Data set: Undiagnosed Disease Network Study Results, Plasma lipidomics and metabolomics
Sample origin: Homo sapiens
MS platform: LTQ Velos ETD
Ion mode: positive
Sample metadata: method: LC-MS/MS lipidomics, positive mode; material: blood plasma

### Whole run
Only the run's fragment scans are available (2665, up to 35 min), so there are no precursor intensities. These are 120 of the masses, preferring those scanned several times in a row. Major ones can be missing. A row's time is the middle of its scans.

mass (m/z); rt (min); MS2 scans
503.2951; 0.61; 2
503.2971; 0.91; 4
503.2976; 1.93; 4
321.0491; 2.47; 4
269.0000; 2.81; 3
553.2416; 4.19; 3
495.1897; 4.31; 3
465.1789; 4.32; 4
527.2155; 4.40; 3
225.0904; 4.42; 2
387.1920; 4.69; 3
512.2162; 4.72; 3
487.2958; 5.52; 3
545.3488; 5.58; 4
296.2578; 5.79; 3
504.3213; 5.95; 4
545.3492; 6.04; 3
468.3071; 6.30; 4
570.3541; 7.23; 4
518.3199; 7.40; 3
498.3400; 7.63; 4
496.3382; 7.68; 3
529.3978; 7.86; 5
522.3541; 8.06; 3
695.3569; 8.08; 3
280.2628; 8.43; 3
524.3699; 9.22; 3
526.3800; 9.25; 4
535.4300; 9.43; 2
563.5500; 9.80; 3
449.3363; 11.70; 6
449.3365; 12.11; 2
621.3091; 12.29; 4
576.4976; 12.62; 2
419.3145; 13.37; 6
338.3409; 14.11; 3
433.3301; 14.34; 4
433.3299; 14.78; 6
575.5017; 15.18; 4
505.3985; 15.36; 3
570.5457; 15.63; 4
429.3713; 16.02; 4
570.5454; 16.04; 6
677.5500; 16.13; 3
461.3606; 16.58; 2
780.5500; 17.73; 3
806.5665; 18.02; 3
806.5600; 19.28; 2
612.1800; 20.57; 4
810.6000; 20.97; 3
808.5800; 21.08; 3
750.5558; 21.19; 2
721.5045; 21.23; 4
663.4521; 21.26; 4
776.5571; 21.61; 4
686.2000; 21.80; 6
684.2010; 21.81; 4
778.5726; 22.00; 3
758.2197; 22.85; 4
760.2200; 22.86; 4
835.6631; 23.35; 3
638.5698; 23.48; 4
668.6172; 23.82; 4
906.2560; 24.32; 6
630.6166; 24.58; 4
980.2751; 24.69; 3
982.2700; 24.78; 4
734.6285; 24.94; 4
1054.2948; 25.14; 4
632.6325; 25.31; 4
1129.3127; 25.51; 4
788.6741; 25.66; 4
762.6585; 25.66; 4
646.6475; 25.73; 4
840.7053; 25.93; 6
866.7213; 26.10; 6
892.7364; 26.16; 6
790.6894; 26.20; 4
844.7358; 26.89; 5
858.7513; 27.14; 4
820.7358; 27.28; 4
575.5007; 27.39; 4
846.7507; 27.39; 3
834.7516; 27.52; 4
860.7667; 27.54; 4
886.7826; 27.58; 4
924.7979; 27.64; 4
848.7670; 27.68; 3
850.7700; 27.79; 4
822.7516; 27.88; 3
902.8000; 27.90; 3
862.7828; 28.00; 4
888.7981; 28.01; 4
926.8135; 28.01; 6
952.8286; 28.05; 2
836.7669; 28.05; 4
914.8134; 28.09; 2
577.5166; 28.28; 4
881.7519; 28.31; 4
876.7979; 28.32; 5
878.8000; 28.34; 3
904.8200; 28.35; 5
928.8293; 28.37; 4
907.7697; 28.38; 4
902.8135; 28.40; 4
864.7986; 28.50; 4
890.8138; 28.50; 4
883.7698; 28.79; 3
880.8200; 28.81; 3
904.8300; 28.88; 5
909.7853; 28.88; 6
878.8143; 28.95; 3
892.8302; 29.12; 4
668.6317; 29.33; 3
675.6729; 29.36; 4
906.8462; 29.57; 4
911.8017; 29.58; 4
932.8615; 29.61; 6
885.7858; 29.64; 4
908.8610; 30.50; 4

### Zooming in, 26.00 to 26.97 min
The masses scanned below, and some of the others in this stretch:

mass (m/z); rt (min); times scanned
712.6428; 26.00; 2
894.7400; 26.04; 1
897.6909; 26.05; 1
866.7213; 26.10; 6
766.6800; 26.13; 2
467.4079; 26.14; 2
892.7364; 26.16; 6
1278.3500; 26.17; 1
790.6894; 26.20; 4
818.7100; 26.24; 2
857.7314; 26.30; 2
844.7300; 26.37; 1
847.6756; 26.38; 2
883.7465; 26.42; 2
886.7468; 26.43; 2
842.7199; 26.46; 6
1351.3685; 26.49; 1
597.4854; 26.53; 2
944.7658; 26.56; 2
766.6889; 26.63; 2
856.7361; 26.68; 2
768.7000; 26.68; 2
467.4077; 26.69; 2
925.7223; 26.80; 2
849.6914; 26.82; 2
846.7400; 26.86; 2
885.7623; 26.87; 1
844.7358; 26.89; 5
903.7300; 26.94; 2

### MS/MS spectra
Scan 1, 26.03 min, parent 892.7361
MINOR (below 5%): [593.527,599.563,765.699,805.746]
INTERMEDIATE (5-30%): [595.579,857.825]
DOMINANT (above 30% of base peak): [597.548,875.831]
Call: Tentative composition C57H98NO6+. This scan alone may not settle the call. Much of the strong signal is not assigned to this ion.

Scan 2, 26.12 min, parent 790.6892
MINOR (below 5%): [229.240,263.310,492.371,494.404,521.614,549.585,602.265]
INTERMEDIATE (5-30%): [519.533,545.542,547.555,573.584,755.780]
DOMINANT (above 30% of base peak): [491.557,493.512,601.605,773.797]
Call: Tentative composition C49H92NO6+. This scan alone may not settle the call.

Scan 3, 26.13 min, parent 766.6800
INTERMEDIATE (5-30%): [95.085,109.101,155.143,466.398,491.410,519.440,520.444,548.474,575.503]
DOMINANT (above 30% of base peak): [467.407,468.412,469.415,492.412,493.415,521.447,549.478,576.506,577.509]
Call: Ion formula C47H90NO6+; adduct and structure open. What was isolated is the M+2 isotope of that ion.

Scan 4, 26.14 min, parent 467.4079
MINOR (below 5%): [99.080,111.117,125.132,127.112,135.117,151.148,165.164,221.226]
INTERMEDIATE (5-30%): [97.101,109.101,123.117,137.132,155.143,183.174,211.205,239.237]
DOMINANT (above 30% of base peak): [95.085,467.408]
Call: Tentative composition C29H55O4+. Estimated probability 0.66. Likely class: Glycerolipids.
Peak assignments: 95.085 C7H11+; 97.101 C7H13+; 109.101 C8H13+; 111.117 C8H15+; 123.117 C9H15+; 127.112 C8H15O+; 137.132 C10H17+; 151.148 C11H19+; 155.143 C10H19O+; 165.164 C12H21+; 183.174 C12H23O+; 211.205 C14H27O+; 239.237 C16H31O+; 467.408 C29H55O4+ (precursor)

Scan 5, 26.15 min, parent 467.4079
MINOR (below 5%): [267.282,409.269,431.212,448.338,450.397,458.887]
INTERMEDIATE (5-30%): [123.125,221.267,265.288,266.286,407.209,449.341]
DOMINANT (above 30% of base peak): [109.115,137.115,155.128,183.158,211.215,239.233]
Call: Tentative composition C29H55O4+. This scan alone may not settle the call.

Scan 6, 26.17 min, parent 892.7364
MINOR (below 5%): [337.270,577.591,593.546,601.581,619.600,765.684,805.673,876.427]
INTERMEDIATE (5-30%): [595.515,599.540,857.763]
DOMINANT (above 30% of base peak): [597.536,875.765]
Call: Tentative composition C57H98NO6+. Much of the strong signal is not assigned to this ion.

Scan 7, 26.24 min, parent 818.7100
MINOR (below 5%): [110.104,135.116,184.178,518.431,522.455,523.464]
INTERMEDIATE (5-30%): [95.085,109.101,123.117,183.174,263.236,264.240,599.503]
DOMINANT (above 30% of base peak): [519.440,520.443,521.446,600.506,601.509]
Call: Tentative composition C51H94NO6+. What was isolated is the M+2 isotope of that ion.

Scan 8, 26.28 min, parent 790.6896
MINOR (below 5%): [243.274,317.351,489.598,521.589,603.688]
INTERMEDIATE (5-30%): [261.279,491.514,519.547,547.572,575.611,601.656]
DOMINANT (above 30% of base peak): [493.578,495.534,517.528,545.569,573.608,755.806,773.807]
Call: Ion formula C49H92NO6+; adduct and structure open. This scan alone may not settle the call.

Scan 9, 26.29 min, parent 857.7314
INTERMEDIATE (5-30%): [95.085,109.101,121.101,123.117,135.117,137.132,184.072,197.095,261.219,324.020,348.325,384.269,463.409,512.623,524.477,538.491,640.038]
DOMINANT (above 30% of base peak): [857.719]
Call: Small ions: 137.132 C10H17+, 135.117 C10H15+, 123.117 C9H15+, 121.101 C9H13+, 109.101 C8H13+, 95.085 C7H11+. No formula scored well. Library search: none.

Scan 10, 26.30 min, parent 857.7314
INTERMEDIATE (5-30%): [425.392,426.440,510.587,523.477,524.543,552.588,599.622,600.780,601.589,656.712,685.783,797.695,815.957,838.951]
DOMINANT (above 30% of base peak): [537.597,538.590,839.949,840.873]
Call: Tentative composition C53H97N2O6+. Another ion of the same compound would help confirm this.

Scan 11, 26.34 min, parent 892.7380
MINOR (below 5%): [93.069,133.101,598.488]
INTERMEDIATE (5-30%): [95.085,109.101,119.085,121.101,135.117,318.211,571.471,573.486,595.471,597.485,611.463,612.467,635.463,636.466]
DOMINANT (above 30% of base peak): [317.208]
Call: Ion formula C57H98NO6+; adduct and structure open.

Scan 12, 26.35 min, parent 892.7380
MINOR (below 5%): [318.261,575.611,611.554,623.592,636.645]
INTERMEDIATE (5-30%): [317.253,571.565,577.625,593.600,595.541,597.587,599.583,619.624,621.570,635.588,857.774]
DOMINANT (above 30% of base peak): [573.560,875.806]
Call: Tentative composition C57H98NO6+. Estimated probability 0.61.
Peak assignments: 571.565 C36H75O4+; 573.560 C39H73O2+; 577.625 C40H81O+; 593.600 C43H77+; 595.541 C41H71O2+; 611.554 C45H71+; 636.645 C45H82N+

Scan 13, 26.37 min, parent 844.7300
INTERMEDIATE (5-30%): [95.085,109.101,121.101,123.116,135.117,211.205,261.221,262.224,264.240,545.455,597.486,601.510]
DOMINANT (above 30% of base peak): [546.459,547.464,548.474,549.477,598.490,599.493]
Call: Tentative composition C53H96NO6+. What was isolated is the M+2 isotope of that ion.

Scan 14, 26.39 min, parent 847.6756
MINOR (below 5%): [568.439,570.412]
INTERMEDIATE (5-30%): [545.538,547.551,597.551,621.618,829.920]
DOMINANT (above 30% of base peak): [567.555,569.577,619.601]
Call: Ion formula C53H92NaO6+; adduct and structure open. This scan alone may not settle the call.

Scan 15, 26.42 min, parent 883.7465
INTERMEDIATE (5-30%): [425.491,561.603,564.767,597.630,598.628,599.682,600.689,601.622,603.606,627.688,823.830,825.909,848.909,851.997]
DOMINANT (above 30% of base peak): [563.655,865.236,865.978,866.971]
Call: Tentative composition C55H99N2O6+. Another ion of the same compound would help confirm this.

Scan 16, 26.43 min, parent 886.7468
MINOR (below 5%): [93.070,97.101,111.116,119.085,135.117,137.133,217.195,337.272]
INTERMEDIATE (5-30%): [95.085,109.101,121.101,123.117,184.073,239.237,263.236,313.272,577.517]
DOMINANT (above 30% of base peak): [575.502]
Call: Likely formula C55H96O7 ([M+NH4]+, ion C55H100NO7+). Estimated probability 0.89. Likely class: Glycerolipids.
Peak assignments: 95.085 C7H11+; 97.101 C7H13+; 109.101 C8H13+; 121.101 C9H13+; 123.117 C9H15+; 135.117 C10H15+; 239.237 C16H31O+; 263.236 C18H31O+; 313.272 C19H37O3+; 575.502 C37H67O4+; 577.517 C37H69O4+

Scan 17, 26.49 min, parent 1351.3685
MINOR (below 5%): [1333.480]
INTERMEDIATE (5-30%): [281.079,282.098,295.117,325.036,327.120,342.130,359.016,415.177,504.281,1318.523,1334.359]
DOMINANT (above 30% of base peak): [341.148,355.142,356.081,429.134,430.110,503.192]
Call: Reads as siloxane background ion. This scan alone may not settle the call. Estimated probability 0.93.

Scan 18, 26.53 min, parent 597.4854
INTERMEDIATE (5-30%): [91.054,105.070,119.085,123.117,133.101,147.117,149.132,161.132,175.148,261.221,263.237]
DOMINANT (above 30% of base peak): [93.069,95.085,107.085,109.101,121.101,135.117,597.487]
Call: Tentative composition C39H65O4+.
Peak assignments: 91.054 C7H7+; 93.069 C7H9+; 95.085 C7H11+; 105.070 C8H9+; 107.085 C8H11+; 109.101 C8H13+; 119.085 C9H11+; 121.101 C9H13+; 123.117 C9H15+; 133.101 C10H13+; 135.117 C10H15+; 147.117 C11H15+; 149.132 C11H17+; 161.132 C12H17+; 175.148 C13H19+; 261.221 C18H29O+; 263.237 C18H31O+; 597.487 C39H65O4+ (precursor)

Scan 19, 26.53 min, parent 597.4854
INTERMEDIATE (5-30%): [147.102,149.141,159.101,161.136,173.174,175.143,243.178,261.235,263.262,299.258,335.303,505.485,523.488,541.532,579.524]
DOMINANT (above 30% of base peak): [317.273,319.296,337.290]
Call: Tentative composition C39H65O4+. This scan alone may not settle the call.

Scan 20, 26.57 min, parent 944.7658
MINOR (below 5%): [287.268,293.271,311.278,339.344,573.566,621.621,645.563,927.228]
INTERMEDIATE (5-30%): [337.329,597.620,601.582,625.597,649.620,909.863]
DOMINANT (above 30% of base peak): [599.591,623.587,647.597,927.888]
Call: Tentative composition C61H102NO6+. This scan alone may not settle the call. Much of the strong signal is not assigned to this ion.

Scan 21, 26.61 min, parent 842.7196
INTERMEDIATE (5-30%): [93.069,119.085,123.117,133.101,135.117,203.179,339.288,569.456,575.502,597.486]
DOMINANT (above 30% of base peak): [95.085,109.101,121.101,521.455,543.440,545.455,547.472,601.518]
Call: Level 3: TG 50:5 | C53H92O6 | [M+NH4]+. Only the total of carbons and double bonds is known.
Peak assignments: 93.069 C7H9+; 95.085 C7H11+; 109.101 C8H13+; 119.085 C9H11+; 121.101 C9H13+; 123.117 C9H15+; 133.101 C10H13+; 135.117 C10H15+; 203.179 C15H23+; 339.288 C21H39O3+; 521.455 C33H61O4+; 543.440 C35H59O4+; 545.455 C35H61O4+; 547.472 C35H63O4+; 569.456 C37H61O4+; 575.502 C37H67O4+; 597.486 C39H65O4+; 601.518 C39H69O4+

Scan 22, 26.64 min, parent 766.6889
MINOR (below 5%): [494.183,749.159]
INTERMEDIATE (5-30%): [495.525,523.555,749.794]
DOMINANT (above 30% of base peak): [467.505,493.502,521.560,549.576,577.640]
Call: Tentative composition C47H92NO6+. This scan alone may not settle the call.

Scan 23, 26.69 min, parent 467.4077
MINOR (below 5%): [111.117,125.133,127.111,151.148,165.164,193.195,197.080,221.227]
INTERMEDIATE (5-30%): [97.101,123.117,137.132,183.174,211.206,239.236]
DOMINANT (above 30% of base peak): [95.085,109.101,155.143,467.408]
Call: Tentative composition C29H55O4+. Estimated probability 0.66. Likely class: Glycerolipids.
Peak assignments: 95.085 C7H11+; 97.101 C7H13+; 109.101 C8H13+; 111.117 C8H15+; 123.117 C9H15+; 127.111 C8H15O+; 137.132 C10H17+; 155.143 C10H19O+; 165.164 C12H21+; 183.174 C12H23O+; 211.206 C14H27O+; 239.236 C16H31O+; 467.408 C29H55O4+ (precursor)

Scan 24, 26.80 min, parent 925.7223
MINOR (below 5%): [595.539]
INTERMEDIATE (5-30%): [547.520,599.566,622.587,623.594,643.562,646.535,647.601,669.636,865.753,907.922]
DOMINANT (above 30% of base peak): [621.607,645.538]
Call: Likely formula C59H98O6 ([M+Na]+, ion C59H98NaO6+). Estimated probability 0.89. Likely class: Glycerolipids. This scan alone may not settle the call.
Peak assignments: 595.539 C39H72NaO2+; 623.594 C40H79O4+; 669.636 C42H85O5+

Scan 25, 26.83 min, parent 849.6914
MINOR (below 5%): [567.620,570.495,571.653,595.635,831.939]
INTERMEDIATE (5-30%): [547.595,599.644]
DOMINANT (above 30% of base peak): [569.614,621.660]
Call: Ion formula C53H94NaO6+; adduct and structure open. This scan alone may not settle the call.

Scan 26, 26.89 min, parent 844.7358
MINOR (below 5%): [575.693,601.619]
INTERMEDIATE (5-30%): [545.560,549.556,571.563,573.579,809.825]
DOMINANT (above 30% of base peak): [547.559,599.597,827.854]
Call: Tentative composition C53H98NO6+.

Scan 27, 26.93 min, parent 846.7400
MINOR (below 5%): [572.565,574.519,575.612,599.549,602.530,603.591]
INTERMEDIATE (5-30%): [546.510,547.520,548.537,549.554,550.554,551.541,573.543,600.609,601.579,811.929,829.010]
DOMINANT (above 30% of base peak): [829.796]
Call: Tentative composition C53H98NO6+. What was isolated is the M+2 isotope of that ion.

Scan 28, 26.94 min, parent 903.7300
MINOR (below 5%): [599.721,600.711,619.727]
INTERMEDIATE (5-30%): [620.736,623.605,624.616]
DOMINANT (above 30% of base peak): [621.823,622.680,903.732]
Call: Ion formula C57H98NaO6+; adduct and structure open. What was isolated is the M+2 isotope of that ion.

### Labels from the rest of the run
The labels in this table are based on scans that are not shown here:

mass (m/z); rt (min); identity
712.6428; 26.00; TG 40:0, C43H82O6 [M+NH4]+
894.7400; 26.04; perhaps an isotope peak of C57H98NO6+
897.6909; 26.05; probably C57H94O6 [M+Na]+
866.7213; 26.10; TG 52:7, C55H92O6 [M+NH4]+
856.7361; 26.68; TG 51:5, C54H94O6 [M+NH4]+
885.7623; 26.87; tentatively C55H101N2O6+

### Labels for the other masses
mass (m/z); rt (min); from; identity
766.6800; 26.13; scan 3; perhaps an isotope peak of C47H90NO6+
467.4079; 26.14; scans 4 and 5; tentatively C29H55O4+
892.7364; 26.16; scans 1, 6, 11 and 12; tentatively C57H98NO6+ (the spectrum may be mixed)
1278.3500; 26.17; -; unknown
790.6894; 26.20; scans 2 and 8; tentatively C49H92NO6+
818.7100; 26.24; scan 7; perhaps an isotope peak of C51H94NO6+
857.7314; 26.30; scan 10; tentatively C53H97N2O6+
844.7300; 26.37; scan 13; perhaps an isotope peak of C53H96NO6+
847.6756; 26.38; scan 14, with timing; probably [M+Na]+ of the molecule that gives 842.7199 (TG 50:5)
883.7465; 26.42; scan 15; tentatively C55H99N2O6+
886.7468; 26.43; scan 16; probably C55H96O7 [M+NH4]+
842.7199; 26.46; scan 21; TG 50:5, C53H92O6 [M+NH4]+
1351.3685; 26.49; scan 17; probably a siloxane background ion
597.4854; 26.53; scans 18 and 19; tentatively C39H65O4+
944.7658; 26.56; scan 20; tentatively C61H102NO6+ (the spectrum may be mixed)
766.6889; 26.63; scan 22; tentatively C47H92NO6+
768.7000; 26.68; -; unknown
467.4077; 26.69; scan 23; tentatively C29H55O4+
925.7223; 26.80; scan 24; probably C59H98O6 [M+Na]+
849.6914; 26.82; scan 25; probably C53H94NaO6+
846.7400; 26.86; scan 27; perhaps an isotope peak of C53H98NO6+
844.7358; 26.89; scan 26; tentatively C53H98NO6+
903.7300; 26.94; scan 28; perhaps an isotope peak of C57H98NaO6+

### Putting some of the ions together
- At 26.46 min, 2 masses probably come from one molecule, TG 50:5 (C53H92O6): 842.7199 [M+NH4]+ and 847.6756 [M+Na]+.